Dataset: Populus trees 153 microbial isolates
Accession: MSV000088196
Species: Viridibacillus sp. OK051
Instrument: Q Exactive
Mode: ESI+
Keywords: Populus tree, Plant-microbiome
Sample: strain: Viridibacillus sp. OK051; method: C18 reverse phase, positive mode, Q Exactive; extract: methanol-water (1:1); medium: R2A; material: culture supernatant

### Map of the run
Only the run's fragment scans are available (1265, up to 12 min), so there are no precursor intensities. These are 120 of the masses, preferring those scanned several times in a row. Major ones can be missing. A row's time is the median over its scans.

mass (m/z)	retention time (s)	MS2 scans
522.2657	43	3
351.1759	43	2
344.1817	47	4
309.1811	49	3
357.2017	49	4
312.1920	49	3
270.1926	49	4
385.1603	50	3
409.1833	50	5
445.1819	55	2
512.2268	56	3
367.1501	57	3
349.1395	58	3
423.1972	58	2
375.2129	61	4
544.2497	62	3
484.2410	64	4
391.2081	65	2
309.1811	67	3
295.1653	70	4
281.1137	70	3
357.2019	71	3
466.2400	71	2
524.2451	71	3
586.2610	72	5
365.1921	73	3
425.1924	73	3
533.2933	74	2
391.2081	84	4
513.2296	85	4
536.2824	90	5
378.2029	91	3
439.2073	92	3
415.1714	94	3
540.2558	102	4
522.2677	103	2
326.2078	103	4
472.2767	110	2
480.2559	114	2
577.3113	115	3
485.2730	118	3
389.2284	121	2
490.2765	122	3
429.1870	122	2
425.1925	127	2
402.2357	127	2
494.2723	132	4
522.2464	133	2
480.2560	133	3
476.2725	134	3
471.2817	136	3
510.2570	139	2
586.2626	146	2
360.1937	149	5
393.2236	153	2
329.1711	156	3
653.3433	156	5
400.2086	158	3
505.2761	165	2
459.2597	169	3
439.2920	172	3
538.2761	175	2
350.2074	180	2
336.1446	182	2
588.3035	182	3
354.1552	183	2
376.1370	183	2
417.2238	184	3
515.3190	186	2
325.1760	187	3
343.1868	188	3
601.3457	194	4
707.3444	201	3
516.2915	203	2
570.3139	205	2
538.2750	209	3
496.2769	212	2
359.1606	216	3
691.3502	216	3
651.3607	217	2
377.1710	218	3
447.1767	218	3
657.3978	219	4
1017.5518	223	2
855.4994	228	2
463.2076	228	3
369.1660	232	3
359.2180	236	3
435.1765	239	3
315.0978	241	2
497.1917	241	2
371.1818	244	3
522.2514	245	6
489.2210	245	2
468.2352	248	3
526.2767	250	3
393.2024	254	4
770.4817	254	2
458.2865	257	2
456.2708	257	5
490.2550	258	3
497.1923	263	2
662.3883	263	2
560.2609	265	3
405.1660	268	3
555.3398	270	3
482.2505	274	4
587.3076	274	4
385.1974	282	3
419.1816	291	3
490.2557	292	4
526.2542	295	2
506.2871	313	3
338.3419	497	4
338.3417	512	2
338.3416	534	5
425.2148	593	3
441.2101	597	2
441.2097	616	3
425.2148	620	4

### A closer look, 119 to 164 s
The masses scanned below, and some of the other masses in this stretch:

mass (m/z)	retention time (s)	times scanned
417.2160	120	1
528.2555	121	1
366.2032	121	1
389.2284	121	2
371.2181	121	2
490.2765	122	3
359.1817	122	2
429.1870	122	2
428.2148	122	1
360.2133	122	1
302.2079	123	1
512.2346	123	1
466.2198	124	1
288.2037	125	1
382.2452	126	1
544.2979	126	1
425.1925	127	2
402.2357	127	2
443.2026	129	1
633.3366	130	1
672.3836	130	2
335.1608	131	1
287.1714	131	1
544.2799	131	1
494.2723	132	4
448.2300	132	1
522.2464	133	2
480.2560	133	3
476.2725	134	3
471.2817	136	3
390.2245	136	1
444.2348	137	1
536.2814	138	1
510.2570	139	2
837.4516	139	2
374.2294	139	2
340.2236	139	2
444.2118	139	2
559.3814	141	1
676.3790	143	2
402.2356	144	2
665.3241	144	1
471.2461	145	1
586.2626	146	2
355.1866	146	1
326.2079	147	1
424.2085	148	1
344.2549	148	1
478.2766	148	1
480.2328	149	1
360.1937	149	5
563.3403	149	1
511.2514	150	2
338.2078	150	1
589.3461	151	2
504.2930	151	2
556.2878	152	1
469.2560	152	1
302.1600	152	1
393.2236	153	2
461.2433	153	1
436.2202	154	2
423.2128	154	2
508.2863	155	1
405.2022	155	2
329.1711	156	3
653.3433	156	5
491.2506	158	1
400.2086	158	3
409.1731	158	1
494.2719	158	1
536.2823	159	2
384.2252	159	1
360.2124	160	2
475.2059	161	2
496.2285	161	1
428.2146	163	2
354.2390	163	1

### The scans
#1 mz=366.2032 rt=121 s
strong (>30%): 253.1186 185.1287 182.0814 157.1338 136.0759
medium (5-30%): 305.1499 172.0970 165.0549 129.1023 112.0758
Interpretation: Assigned product ions: 182.0814 C9H12NO3+, 157.1338 C8H17N2O+. C18H28N3O5+; most likely C18H27N3O5 as [M+H]+. No structure assigned. Confidence 0.99. Likely class: Polypeptides.

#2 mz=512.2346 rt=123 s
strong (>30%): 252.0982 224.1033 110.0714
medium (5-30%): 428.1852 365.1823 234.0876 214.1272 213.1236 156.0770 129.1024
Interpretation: C22H34N5O9+; most likely C22H33N5O9 as [M+H]+. No structure assigned. Confidence 0.95. Likely class: Polypeptides.

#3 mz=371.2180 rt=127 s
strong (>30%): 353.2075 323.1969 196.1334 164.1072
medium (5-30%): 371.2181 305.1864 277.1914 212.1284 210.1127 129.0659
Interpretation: Ion formula C18H31N2O6+; adduct and structure open. Confidence 0.99. Likely class: Carboxylic acids and derivatives.

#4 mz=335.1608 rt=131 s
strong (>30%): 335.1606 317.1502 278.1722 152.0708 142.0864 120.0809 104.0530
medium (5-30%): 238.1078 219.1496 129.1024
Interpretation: C17H23N2O5+; most likely C17H22N2O5 as [M+H]+. No structure assigned. This scan alone may not settle the call. Confidence 0.71.

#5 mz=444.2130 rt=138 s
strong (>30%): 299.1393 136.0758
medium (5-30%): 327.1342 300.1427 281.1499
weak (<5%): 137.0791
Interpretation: [M+H]+ of C23H29N3O6; a weak lead is Tyr-Tyr-Val, CC(C)C(NC(=O)C(Cc1ccc(O)cc1)NC(=O)C(N)Cc1ccc(O)cc1)C(=O)O or something close to it. Confidence 0.57.

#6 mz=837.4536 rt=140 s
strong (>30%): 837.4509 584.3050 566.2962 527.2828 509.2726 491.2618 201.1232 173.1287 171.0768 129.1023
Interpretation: Ion formula probably C42H61N8O10+. This ion alone may not settle the call. Confidence 0.62.

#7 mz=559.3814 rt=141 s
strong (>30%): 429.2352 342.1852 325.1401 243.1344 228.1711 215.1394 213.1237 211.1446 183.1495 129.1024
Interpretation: C26H51N6O7+; most likely C26H50N6O7 as [M+H]+. No structure assigned. This scan alone may not settle the call. Confidence 0.92.

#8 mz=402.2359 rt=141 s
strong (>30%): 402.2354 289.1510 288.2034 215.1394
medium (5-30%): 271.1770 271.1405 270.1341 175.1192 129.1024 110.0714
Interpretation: Ion formula probably C17H32N5O6+. This scan alone may not settle the call. Confidence 0.74.

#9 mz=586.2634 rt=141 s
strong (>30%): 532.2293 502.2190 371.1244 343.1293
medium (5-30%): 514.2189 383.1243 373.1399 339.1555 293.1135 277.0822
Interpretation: No confident match or formula.

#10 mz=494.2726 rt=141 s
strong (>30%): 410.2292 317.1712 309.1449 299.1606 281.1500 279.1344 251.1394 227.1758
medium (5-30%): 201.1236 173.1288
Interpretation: Low-mass fragments fit 173.1288 C8H17N2O2+.

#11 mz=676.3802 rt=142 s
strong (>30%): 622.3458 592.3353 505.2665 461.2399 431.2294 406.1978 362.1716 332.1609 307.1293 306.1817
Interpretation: Formula candidates: C35H54N3O10+ 0.37.

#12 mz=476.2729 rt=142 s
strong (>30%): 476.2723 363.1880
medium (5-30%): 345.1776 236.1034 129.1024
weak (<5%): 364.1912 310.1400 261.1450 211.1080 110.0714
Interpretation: Formula candidates: C23H39N3NaO6+ 0.12.

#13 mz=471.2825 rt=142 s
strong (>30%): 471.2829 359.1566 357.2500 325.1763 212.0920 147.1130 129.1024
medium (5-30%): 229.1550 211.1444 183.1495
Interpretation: Assigned product ions: 357.2500 C17H33N4O4+, 325.1763 C16H25N2O5+, 212.0920 C10H14NO4+. C22H39N4O7+; most likely C22H38N4O7 as [M+H]+. No structure assigned. Confidence 0.79.

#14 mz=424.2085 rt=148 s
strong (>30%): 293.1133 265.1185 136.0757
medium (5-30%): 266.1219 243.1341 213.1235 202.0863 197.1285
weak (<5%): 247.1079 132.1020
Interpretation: [M+H]+ of C20H29N3O7; a weak lead is Tyr-Leu-Glu, CC(C)CC(NC(=O)C(N)Cc1ccc(O)cc1)C(=O)NC(CCC(=O)O)C(=O)O or something close to it. Confidence 0.51.

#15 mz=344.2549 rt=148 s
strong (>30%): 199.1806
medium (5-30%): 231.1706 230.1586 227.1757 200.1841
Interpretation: C17H34N3O4+; most likely C17H33N3O4 as [M+H]+. No structure assigned. Confidence 1.00.
Structure candidates for C17H33N3O4 [M+H]+, most likely first:
Leu-Leu-Val, CC(C)CC(N)C(=O)NC(CC(C)C)C(=O)NC(C(=O)O)C(C)C (0.05)
Ile-Ile-Val, CCC(C)C(N)C(=O)NC(C(=O)NC(C(=O)O)C(C)C)C(C)CC (0.05)
Ile-Leu-Val, CCC(C)C(N)C(=O)NC(CC(C)C)C(=O)NC(C(=O)O)C(C)C (0.04)
Leu-Ile-Val, CCC(C)C(NC(=O)C(N)CC(C)C)C(=O)NC(C(=O)O)C(C)C (0.03)
none of these (0.83)

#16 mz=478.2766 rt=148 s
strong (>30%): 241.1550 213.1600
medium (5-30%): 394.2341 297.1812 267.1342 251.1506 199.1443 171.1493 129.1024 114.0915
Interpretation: Fragments: 241.1550 C12H21N2O3+, 213.1600 C11H21N2O2+, 199.1443 C10H19N2O2+, 114.0915 C6H12NO+. Ion formula probably C21H40N3O9+. Confidence 0.52.

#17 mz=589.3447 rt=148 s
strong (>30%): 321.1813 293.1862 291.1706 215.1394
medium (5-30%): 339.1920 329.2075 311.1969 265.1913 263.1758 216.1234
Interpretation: Formula candidates: C27H49N4O10+ 0.18.

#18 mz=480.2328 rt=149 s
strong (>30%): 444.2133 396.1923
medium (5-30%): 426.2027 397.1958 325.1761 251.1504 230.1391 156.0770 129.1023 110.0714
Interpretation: Losses from the precursor: 2 H2O to 444.2133, 3 H2O to 426.2027. Low-mass fragments fit 156.0770 C6H10N3O2+, 110.0714 C5H8N3+.

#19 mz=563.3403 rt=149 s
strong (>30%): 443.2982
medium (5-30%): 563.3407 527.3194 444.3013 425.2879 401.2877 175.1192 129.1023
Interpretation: Losses from the precursor: 2 H2O to 527.3194.

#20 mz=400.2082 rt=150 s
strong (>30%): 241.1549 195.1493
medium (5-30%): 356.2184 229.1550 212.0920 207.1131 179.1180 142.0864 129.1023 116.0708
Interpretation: C18H30N3O7+; most likely C18H29N3O7 as [M+H]+. No structure assigned. This scan alone may not settle the call. Confidence 0.89.

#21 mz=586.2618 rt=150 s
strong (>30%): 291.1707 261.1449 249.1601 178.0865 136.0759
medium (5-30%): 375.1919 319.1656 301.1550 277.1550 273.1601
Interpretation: Assigned ions: 291.1707 C16H23N2O3+, 178.0865 C10H12NO2+. Ion formula probably C26H40N3O12+. Confidence 0.55.

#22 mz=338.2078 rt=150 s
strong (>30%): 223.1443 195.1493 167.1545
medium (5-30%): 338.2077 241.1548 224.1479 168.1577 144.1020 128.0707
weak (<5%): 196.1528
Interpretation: Assigned ions: 223.1443 C12H19N2O2+, 195.1493 C11H19N2O+, 167.1545 C10H19N2+. C17H28N3O4+; most likely C17H27N3O4 as [M+H]+. No structure assigned. Confidence 0.89. Likely class: Carboxylic acids and derivatives.

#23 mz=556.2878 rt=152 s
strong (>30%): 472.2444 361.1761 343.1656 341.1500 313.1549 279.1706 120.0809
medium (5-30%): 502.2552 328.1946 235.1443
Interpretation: Losses from the precursor: 3 H2O to 502.2552.

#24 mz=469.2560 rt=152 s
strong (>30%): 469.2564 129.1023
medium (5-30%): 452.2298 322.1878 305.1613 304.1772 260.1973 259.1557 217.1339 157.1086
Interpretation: Assigned ions: 452.2298 C24H30N5O4+, 322.1878 C15H24N5O3+. [M+H]+ of C24H32N6O4; a weak lead is Arg-Phe-Phe, NC(N)=NCCCC(N)C(=O)NC(Cc1ccccc1)C(=O)NC(Cc1ccccc1)C(=O)O or something close to it. Confidence 0.52. Likely class: Polypeptides.
Structure candidates for C24H32N6O4 [M+H]+, most likely first:
Arg-Phe-Phe, NC(N)=NCCCC(N)C(=O)NC(Cc1ccccc1)C(=O)NC(Cc1ccccc1)C(=O)O (0.39)
Phe-Arg-Phe, NC(N)=NCCCC(NC(=O)C(N)Cc1ccccc1)C(=O)NC(Cc1ccccc1)C(=O)O (0.05)
none of these (0.56)

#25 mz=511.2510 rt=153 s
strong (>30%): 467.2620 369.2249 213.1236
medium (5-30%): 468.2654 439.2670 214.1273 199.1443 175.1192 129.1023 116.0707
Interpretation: Losses from the precursor: CO2 to 467.2620. Low-mass fragments fit 116.0707 C5H10NO2+.

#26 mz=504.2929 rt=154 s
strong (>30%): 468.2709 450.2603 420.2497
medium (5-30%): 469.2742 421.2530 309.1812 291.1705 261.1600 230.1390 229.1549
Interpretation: Losses from the precursor: 2 H2O to 468.2709, 3 H2O to 450.2603.

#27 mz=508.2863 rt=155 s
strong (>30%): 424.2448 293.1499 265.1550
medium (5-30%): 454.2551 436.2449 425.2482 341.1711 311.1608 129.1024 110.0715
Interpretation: Losses from the precursor: 3 H2O to 454.2551. Low-mass fragments fit 110.0715 C5H8N3+.

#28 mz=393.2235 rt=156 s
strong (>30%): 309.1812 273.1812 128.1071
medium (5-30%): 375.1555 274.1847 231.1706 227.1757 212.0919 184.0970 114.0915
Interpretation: Ion formula probably C17H33N2O8+. Confidence 0.55.

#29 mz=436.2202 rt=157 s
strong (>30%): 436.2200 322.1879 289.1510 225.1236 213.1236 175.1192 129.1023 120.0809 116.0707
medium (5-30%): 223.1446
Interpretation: C20H30N5O6+; most likely C20H29N5O6 as [M+H]+. No structure assigned. Confidence 0.89.

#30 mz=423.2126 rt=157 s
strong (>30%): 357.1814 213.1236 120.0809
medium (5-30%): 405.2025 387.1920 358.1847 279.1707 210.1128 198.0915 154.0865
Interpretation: Assigned ions: 357.1814 C20H25N2O4+, 213.1236 C10H17N2O3+. C21H31N2O7+; most likely C21H30N2O7 as [M+H]+. No structure assigned. Confidence 0.92.

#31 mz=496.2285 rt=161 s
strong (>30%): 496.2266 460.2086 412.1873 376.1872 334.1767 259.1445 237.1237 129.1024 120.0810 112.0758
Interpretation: C23H34N3O9+; most likely C23H33N3O9 as [M+H]+. No structure assigned. Confidence 0.94. Likely class: Carboxylic acids and derivatives.

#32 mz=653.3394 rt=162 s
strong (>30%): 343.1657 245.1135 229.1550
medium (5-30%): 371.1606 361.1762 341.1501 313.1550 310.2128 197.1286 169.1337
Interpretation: C31H49N4O11+; most likely C31H48N4O11 as [M+H]+. No structure assigned. Confidence 0.90.

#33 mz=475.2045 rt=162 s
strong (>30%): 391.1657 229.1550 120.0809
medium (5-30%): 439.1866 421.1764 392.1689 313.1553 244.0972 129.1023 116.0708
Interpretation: Ion formula probably C22H32N2NaO8+. This ion alone may not settle the call.

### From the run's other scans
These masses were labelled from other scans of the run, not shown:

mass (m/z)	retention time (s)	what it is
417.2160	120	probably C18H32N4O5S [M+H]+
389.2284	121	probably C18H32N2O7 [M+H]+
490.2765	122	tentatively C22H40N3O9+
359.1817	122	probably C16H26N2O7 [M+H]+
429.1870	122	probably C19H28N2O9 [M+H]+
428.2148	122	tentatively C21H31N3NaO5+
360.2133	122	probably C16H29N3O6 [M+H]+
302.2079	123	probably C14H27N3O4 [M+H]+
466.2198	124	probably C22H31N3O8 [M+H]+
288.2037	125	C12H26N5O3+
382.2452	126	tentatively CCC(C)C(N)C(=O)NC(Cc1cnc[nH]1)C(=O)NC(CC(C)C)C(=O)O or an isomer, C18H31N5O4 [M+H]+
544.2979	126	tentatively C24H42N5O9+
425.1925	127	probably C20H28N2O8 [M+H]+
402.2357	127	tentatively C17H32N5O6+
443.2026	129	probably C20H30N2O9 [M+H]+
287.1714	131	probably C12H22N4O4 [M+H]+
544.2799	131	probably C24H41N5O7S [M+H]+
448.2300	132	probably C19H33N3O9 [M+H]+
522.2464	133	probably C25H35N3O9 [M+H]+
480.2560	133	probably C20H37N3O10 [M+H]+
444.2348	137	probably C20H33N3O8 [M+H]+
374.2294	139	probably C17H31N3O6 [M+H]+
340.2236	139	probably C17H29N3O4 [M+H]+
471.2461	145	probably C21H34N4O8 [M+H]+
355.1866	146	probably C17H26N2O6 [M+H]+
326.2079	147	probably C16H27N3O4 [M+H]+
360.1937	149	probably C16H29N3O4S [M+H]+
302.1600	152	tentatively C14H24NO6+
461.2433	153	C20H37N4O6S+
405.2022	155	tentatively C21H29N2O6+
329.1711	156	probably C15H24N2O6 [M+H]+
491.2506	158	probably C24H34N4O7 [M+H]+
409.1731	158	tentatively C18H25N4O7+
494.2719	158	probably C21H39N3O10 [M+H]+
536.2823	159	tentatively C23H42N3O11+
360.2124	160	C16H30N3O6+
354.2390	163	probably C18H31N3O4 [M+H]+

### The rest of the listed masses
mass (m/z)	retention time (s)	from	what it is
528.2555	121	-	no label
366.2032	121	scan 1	probably C18H27N3O5 [M+H]+
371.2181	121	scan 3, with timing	probably [M+H-H2O]+ of the molecule that gives 389.2284 (C18H32N2O7)
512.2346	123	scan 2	probably C22H33N5O9 [M+H]+
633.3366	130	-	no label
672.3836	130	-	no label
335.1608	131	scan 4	probably C17H22N2O5 [M+H]+
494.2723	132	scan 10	no label
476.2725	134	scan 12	no label
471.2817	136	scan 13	probably C22H38N4O7 [M+H]+
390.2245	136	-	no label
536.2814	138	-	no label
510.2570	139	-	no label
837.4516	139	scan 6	tentatively C42H61N8O10+
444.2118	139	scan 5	tentatively Tyr-Tyr-Val or an isomer, C23H29N3O6 [M+H]+
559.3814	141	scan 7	probably C26H50N6O7 [M+H]+
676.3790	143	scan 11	no label
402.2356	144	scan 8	tentatively C17H32N5O6+
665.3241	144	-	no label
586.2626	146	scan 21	tentatively C26H40N3O12+
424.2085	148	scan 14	tentatively Tyr-Leu-Glu or an isomer, C20H29N3O7 [M+H]+
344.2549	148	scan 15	probably C17H33N3O4 [M+H]+
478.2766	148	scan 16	tentatively C21H40N3O9+
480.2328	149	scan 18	no label
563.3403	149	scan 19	no label
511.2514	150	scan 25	no label
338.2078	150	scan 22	probably C17H27N3O4 [M+H]+
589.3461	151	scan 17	no label
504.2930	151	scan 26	no label
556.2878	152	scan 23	no label
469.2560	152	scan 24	tentatively Arg-Phe-Phe or an isomer, C24H32N6O4 [M+H]+
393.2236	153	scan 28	tentatively C17H33N2O8+
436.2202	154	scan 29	probably C20H29N5O6 [M+H]+
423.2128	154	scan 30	probably C21H30N2O7 [M+H]+
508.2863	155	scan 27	no label
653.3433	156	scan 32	probably C31H48N4O11 [M+H]+
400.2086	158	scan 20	probably C18H29N3O7 [M+H]+
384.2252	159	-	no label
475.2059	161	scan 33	tentatively C22H32N2NaO8+
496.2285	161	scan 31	probably C23H33N3O9 [M+H]+
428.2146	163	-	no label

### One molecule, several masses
- At 121 s, 2 masses probably come from one molecule, C18H32N2O7: 389.2284 [M+H]+ and 371.2181 [M+H-H2O]+.